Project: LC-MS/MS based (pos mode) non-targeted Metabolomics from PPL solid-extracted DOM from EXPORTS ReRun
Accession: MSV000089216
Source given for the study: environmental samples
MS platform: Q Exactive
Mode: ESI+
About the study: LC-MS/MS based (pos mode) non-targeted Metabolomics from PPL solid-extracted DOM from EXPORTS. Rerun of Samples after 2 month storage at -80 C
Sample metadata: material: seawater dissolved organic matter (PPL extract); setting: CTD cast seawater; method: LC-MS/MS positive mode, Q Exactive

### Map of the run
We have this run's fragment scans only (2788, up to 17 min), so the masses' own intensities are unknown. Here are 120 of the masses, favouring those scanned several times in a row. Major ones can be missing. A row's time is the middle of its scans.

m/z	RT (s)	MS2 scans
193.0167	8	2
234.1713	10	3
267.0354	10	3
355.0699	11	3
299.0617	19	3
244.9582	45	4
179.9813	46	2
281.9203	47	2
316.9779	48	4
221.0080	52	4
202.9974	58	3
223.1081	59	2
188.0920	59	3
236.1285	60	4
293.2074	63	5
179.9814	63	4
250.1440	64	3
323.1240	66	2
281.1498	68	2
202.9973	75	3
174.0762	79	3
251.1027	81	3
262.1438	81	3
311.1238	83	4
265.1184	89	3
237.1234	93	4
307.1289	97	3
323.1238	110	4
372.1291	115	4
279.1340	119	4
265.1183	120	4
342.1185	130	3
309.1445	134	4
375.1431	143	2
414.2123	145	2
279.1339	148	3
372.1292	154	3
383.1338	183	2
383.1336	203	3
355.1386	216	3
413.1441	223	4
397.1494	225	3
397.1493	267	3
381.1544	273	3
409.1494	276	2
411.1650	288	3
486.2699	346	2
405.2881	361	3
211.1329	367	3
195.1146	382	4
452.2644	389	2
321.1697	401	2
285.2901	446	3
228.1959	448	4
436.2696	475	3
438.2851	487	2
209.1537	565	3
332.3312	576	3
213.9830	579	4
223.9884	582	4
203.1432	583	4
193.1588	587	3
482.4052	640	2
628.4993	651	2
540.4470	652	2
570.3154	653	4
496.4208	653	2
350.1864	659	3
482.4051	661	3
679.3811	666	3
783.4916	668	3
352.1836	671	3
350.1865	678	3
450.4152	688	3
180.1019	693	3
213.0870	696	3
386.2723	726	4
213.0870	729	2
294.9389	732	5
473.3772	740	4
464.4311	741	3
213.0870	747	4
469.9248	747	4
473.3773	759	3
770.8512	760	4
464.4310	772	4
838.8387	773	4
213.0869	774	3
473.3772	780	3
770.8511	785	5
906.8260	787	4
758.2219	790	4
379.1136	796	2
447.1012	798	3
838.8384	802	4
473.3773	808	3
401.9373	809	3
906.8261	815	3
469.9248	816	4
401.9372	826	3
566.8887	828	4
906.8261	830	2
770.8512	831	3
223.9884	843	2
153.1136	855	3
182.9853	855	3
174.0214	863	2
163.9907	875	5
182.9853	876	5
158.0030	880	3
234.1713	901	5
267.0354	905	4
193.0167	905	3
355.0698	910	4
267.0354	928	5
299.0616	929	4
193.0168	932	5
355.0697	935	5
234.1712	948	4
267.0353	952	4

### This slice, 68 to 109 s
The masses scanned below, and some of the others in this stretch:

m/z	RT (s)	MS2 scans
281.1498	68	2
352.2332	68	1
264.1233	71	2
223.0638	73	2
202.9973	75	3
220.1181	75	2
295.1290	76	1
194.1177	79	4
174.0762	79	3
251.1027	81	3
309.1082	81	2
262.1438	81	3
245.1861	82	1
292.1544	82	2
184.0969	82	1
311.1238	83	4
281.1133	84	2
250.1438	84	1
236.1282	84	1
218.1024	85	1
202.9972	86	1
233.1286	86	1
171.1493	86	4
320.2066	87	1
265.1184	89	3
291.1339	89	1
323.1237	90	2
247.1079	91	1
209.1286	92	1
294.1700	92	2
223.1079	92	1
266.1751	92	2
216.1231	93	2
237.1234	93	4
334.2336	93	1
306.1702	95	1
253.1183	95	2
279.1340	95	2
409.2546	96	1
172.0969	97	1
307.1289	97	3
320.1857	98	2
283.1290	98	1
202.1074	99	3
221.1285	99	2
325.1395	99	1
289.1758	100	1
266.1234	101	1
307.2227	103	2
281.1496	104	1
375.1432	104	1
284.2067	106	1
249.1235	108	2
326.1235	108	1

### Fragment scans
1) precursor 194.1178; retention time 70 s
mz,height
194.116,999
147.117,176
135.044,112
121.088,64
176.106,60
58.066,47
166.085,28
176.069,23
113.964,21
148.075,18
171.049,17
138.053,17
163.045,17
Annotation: Losses from the precursor: C3H9N to 135.044. By mass alone: 147.117 C11H15+, 58.066 C3H8N+. No confident formula. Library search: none.

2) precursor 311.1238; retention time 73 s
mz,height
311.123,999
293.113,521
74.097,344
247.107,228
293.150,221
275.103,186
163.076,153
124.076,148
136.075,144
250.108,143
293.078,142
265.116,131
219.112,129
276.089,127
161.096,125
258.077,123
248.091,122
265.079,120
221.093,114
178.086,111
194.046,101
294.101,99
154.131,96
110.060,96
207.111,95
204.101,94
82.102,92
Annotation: Losses from the precursor: H2O to 293.113, 2 H2O to 275.103. By mass alone: 124.076 C7H10NO+, 110.060 C6H8NO+, 74.097 C4H12N+. No confident formula. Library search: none.

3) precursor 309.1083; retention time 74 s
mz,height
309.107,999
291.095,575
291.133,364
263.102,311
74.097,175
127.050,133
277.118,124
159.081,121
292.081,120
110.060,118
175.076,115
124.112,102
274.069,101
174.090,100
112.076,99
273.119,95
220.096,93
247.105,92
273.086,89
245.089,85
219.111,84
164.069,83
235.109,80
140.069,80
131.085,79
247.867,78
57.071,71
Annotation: Losses from the precursor: C2H2O3 to 235.109. By mass alone: 131.085 C10H11+, 127.050 C5H7N2O2+, 124.112 C8H14N+, 112.076 C6H10NO+, 110.060 C6H8NO+, 74.097 C4H12N+. No confident formula. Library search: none.

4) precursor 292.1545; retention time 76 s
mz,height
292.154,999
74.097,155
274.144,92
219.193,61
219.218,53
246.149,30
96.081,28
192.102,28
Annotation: C16H22NO4+; most likely C16H21NO4 as [M+H]+. No structure assigned.
Structure candidates for C16H21NO4 [M+H]+, most likely first:
  0.11 CCN(CC)C(=O)c1cc(C)c2c(c1O)C(=O)OC(C)C2
  0.89 other
Peaks:
  74.097: C4H12N+
  96.081: C6H10N+
  192.102: C11H14NO2+
  246.149: C15H20NO2+ loss of CH2O2
  274.144: C16H20NO3+ loss of H2O
  292.154: C16H22NO4+ (precursor)

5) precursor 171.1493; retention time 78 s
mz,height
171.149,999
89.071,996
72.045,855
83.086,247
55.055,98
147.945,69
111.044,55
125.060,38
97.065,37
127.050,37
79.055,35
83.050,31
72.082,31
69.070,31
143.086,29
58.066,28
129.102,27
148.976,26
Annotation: C9H19N2O+; most likely C9H18N2O as [M+H]+. No structure assigned.
Structure candidates for C9H18N2O [M+H]+, most likely first:
  0.14 3-Cyclohexyl-1,1-dimethylurea, CN(C)C(=O)NC1CCCCC1
  0.86 other
Peaks:
  55.055: C4H7+
  72.045: C3H6NO+ loss of C6H13N
  83.086: C6H11+ loss of C3H8N2O
  89.071: C3H9N2O+ loss of C6H10
  171.149: C9H19N2O+ (precursor)

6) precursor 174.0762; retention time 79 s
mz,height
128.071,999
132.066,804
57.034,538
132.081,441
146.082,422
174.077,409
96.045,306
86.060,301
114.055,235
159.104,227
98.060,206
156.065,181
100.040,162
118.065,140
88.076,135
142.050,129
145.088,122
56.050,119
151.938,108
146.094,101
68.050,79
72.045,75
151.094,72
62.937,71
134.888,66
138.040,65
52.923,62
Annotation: C7H12NO4+; most likely C7H11NO4 as [M+H]+. No structure assigned.
Structure candidates, most likely first:
  0.05 2-(2-oxobutanoylamino)propanoic acid, CCC(=O)C(=O)NC(C)C(=O)O as [M+H]+
  0.04 3-hydroxy-2-[(2-methoxyacetyl)amino]butanoic acid, COCC(=O)NC(C(=O)O)C(C)O as [M+H-H2O]+
  0.04 CCC(=O)C(=O)NCC(=O)OC as [M+H]+ (in silico)
  0.87 other
Peaks:
  56.050: C3H6N+
  57.034: C3H5O+
  68.050: C4H6N+
  72.045: C3H6NO+
  86.060: C4H8NO+ loss of C3H4O3
  88.076: C4H10NO+ loss of C3H2O3
  96.045: C5H6NO+ loss of C2H6O3
  98.060: C5H8NO+ loss of C2H4O3
  100.040: C4H6NO2+ loss of C3H6O2
  114.055: C5H8NO2+ loss of C2H4O2
  128.071: C6H10NO2+ loss of CH2O2
  132.066: C5H10NO3+ loss of C2H2O
  142.050: C6H8NO3+ loss of CH4O
  146.082: C6H12NO3+ loss of CO
  156.065: C7H10NO3+ loss of H2O
  174.077: C7H12NO4+ (precursor)

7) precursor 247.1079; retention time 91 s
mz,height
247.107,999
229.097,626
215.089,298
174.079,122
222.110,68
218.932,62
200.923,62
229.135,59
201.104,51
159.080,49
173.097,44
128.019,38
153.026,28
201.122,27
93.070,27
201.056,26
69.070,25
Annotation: C13H15N2O3+; most likely C13H14N2O3 as [M+H]+. No structure assigned. A better scan would help confirm this.
Peaks:
  93.070: C7H9+
  173.097: C12H13O+ loss of CH2N2O2
  174.079: C10H10N2O+•
  229.097: C13H13N2O2+ loss of H2O
  247.107: C13H15N2O3+ (precursor)

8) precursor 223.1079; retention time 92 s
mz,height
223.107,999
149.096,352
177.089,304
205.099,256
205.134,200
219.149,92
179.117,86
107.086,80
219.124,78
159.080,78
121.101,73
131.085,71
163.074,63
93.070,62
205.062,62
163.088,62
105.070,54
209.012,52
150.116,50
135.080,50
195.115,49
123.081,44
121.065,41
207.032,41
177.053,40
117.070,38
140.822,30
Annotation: Composition C11H15N2O3+; not identified further. A better scan would help confirm this.

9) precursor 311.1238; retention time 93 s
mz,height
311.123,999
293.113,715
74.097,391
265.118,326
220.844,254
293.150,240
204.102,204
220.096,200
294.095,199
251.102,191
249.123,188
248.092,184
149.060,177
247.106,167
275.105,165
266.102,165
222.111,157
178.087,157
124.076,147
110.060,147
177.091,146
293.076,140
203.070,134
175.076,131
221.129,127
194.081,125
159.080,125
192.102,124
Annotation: Losses from the precursor: CH3NO to 266.102, CH2O2 to 265.118, C2H4O2 to 251.102. By mass alone: 124.076 C7H10NO+, 110.060 C6H8NO+, 74.097 C4H12N+. No confident formula. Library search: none.

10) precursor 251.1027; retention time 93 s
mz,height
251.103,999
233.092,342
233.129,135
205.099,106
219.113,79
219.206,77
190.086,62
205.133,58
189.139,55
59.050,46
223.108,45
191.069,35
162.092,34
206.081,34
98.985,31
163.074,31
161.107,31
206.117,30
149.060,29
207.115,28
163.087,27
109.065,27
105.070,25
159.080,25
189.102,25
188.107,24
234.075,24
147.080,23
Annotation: Composition C12H15N2O4+; not identified further.

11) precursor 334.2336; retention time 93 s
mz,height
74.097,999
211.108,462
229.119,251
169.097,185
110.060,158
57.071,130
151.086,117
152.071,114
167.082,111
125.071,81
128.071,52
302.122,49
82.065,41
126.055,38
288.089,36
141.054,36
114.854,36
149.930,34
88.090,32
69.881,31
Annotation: By mass alone: 128.071 C6H10NO2+, 125.071 C6H9N2O+, 110.060 C6H8NO+, 74.097 C4H12N+, 57.071 C4H9+. Ranked ion formulas (unconfirmed): C15H32N3O5+, score 0.38. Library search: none.

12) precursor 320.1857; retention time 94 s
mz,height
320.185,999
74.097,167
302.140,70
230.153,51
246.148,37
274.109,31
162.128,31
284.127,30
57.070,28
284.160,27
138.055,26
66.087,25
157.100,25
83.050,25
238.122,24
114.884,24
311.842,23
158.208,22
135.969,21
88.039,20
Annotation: Tentative composition C18H26NO4+.

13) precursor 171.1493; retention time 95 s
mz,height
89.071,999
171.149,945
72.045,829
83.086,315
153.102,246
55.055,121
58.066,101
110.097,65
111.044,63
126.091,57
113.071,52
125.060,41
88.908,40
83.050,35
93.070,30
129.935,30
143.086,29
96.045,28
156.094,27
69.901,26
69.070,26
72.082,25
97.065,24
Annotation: C9H19N2O+; most likely C9H18N2O as [M+H]+. No structure assigned.
Structure candidates for C9H18N2O [M+H]+, most likely first:
  0.14 3-Cyclohexyl-1,1-dimethylurea, CN(C)C(=O)NC1CCCCC1
  0.86 other
Peaks:
  55.055: C4H7+
  58.066: C3H8N+
  72.045: C3H6NO+ loss of C6H13N
  83.086: C6H11+ loss of C3H8N2O
  89.071: C3H9N2O+ loss of C6H10
  110.097: C7H12N+ loss of C2H7NO
  113.071: C5H9N2O+ loss of C4H10
  126.091: C7H12NO+ loss of C2H7N
  171.149: C9H19N2O+ (precursor)

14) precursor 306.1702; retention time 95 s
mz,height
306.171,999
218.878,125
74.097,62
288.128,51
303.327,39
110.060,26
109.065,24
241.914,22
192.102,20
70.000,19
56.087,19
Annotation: Composition C17H24NO4+; not identified further. A better scan would help confirm this.

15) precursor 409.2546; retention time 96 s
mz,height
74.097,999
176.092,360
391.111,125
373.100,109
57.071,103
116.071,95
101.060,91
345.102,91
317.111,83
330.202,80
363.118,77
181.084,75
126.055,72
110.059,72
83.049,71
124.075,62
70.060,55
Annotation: By mass alone: 126.055 C6H8NO2+, 116.071 C5H10NO2+, 101.060 C5H9O2+, 83.049 C5H7O+, 74.097 C4H12N+. Ranked ion formulas (unconfirmed): C18H37N2O8+, score 0.32. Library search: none.

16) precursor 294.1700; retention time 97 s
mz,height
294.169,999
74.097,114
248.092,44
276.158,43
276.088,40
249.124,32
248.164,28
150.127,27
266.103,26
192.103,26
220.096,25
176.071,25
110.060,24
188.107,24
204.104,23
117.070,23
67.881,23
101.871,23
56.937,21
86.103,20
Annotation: Composition C16H24NO4+; not identified further.

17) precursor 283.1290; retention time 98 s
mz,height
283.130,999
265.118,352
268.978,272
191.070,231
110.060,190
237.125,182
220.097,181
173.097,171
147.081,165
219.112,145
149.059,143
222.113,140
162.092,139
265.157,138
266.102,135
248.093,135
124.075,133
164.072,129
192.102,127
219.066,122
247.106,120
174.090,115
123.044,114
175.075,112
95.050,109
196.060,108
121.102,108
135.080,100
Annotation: C13H19N2O5+; most likely C13H18N2O5 as [M+H]+. No structure assigned.
Structure candidates for C13H18N2O5 [M+H]+, most likely first:
  0.04 CC(N)C(=O)C1(CC(NC=O)C(=O)O)C=CC(O)=CC1
  0.04 NC(CC1(C(=O)C(N)CC(=O)O)C=CC=CC1)C(=O)O
  0.03 2,6-diamino-7-(2,3-dihydroxyphenyl)-7-oxoheptanoic acid, NC(CCCC(N)C(=O)c1cccc(O)c1O)C(=O)O
  0.89 other
Peaks:
  95.050: C6H7O+
  110.060: C6H8NO+
  121.102: C9H13+
  123.044: C7H7O2+
  124.075: C7H10NO+
  135.080: C9H11O+
  147.081: C10H11O+
  149.059: C9H9O2+
  162.092: C10H12NO+
  164.072: C9H10NO2+
  173.097: C12H13O+
  175.075: C11H11O2+
  191.070: C11H11O3+ loss of C2H8N2O2
  192.102: C11H14NO2+ loss of C2H5NO3
  196.060: C9H10NO4+ loss of C4H9NO
  219.066: C12H11O4+
  220.097: C12H14NO3+ loss of CH5NO2
  222.113: C12H16NO3+ loss of CH3NO2
  265.118: C13H17N2O4+ loss of H2O
  266.102: C13H16NO5+ loss of NH3
  283.130: C13H19N2O5+ (precursor)

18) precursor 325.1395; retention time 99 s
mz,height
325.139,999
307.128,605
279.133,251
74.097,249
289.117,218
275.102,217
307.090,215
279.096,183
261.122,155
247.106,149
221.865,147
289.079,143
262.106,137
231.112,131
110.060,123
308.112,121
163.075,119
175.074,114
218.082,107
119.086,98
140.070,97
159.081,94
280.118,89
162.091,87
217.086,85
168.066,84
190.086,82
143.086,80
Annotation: Tentative composition C15H21N2O6+.

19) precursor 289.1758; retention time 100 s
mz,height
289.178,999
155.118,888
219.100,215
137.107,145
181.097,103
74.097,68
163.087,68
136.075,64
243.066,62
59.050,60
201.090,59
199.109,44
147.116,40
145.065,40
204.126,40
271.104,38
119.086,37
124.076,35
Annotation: By mass alone: 155.118 C8H15N2O+, 137.107 C8H13N2+, 59.050 C3H7O+. Ranked ion formulas (unconfirmed): C13H25N2O5+, score 0.29. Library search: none.

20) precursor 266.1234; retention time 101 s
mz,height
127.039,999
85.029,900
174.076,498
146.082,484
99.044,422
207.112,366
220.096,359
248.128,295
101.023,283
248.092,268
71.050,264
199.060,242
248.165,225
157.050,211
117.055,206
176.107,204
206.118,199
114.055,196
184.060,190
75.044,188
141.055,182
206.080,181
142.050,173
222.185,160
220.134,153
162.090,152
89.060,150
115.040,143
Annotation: Tentative composition C10H20NO7+. The call may need more than this one scan.
Peaks:
  71.050: C4H7O+
  75.044: C3H7O2+
  85.029: C4H5O2+
  89.060: C4H9O2+
  99.044: C5H7O2+
  101.023: C4H5O3+
  115.040: C5H7O3+
  117.055: C5H9O3+
  127.039: C6H7O3+
  141.055: C7H9O3+
  157.050: C7H9O4+
  174.076: C7H12NO4+ loss of C3H8O3
  184.060: C8H10NO4+
  199.060: C9H11O5+

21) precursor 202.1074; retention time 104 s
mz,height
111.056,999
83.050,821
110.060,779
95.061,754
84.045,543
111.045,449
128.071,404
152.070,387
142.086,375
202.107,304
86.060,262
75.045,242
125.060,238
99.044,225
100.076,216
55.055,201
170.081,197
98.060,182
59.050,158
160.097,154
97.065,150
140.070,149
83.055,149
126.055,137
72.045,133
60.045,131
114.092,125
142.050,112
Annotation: Composition C9H16NO4+; not identified further.
Peaks:
  55.055: C4H7+
  59.050: C3H7O+
  60.045: C2H6NO+
  72.045: C3H6NO+
  75.045: C3H7O2+
  83.050: C5H7O+
  84.045: C4H6NO+
  86.060: C4H8NO+
  98.060: C5H8NO+
  99.044: C5H7O2+
  100.076: C5H10NO+
  110.060: C6H8NO+ loss of C3H8O3
  111.045: C6H7O2+ loss of C3H9NO2
  114.092: C6H12NO+ loss of C3H4O3
  125.060: C7H9O2+ loss of C2H7NO2
  126.055: C6H8NO2+ loss of C3H8O2
  128.071: C6H10NO2+ loss of C3H6O2
  140.070: C7H10NO2+ loss of C2H6O2
  142.050: C6H8NO3+ loss of C3H8O
  142.086: C7H12NO2+ loss of C2H4O2
  152.070: C8H10NO2+
  160.097: C7H14NO3+ loss of C2H2O
  170.081: C8H12NO3+ loss of CH4O
  202.107: C9H16NO4+ (precursor)

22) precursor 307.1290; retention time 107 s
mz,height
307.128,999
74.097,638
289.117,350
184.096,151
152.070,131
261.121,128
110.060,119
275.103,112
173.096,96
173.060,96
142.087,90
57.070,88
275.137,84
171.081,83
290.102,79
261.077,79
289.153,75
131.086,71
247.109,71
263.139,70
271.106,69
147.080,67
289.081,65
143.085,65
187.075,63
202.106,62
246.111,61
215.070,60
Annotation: Composition C15H19N2O5+; not identified further. A better scan would help confirm this.
Peaks:
  57.070: C4H9+
  74.097: C4H12N+
  110.060: C6H8NO+
  131.086: C10H11+
  142.087: C7H12NO2+
  143.085: C11H11+
  147.080: C10H11O+
  152.070: C8H10NO2+
  171.081: C12H11O+
  173.060: C11H9O2+
  173.096: C12H13O+
  187.075: C12H11O2+
  215.070: C13H11O3+ loss of C2H8N2O2
  247.109: C13H15N2O3+ loss of C2H4O2
  263.139: C14H19N2O3+ loss of CO2
  275.103: C14H15N2O4+ loss of CH4O
  307.128: C15H19N2O5+ (precursor)

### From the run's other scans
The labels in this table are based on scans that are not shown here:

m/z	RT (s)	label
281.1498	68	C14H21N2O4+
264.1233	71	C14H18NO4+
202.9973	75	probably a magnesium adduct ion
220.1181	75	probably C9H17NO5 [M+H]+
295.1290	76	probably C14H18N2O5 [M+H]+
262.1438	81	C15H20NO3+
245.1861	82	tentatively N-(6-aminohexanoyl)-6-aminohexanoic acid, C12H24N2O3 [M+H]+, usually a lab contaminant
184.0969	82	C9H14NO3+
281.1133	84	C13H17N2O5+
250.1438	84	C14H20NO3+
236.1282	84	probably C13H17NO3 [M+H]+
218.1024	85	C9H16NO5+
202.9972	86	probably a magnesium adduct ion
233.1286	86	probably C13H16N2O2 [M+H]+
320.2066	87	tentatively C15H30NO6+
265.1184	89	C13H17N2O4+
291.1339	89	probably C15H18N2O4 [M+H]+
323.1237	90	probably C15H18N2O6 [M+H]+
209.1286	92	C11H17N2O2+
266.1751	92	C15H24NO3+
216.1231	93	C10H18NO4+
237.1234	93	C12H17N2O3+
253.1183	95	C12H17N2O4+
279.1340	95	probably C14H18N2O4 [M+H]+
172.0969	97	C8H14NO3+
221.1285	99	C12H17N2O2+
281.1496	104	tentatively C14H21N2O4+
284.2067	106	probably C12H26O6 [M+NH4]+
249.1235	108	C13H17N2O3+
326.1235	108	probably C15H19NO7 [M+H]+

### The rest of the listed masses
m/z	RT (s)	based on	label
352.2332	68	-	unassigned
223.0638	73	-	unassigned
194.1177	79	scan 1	unassigned
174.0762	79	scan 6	probably C7H11NO4 [M+H]+
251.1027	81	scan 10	probably C12H15N2O4+
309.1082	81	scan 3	unassigned
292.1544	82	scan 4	probably C16H21NO4 [M+H]+
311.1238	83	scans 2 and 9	unassigned
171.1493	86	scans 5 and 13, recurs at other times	probably C9H18N2O [M+H]+ (perhaps background, or a peak's tail)
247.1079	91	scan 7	probably C13H14N2O3 [M+H]+
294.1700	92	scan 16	probably C16H24NO4+
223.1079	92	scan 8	probably C11H15N2O3+
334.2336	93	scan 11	unassigned
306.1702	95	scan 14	probably C17H24NO4+
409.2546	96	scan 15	unassigned
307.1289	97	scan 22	probably C15H19N2O5+
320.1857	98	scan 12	tentatively C18H26NO4+
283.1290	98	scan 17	probably C13H18N2O5 [M+H]+
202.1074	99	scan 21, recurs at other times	C9H16NO4+ (perhaps background, or a peak's tail)
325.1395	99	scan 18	tentatively C15H21N2O6+
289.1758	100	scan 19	unassigned
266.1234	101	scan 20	tentatively C10H20NO7+
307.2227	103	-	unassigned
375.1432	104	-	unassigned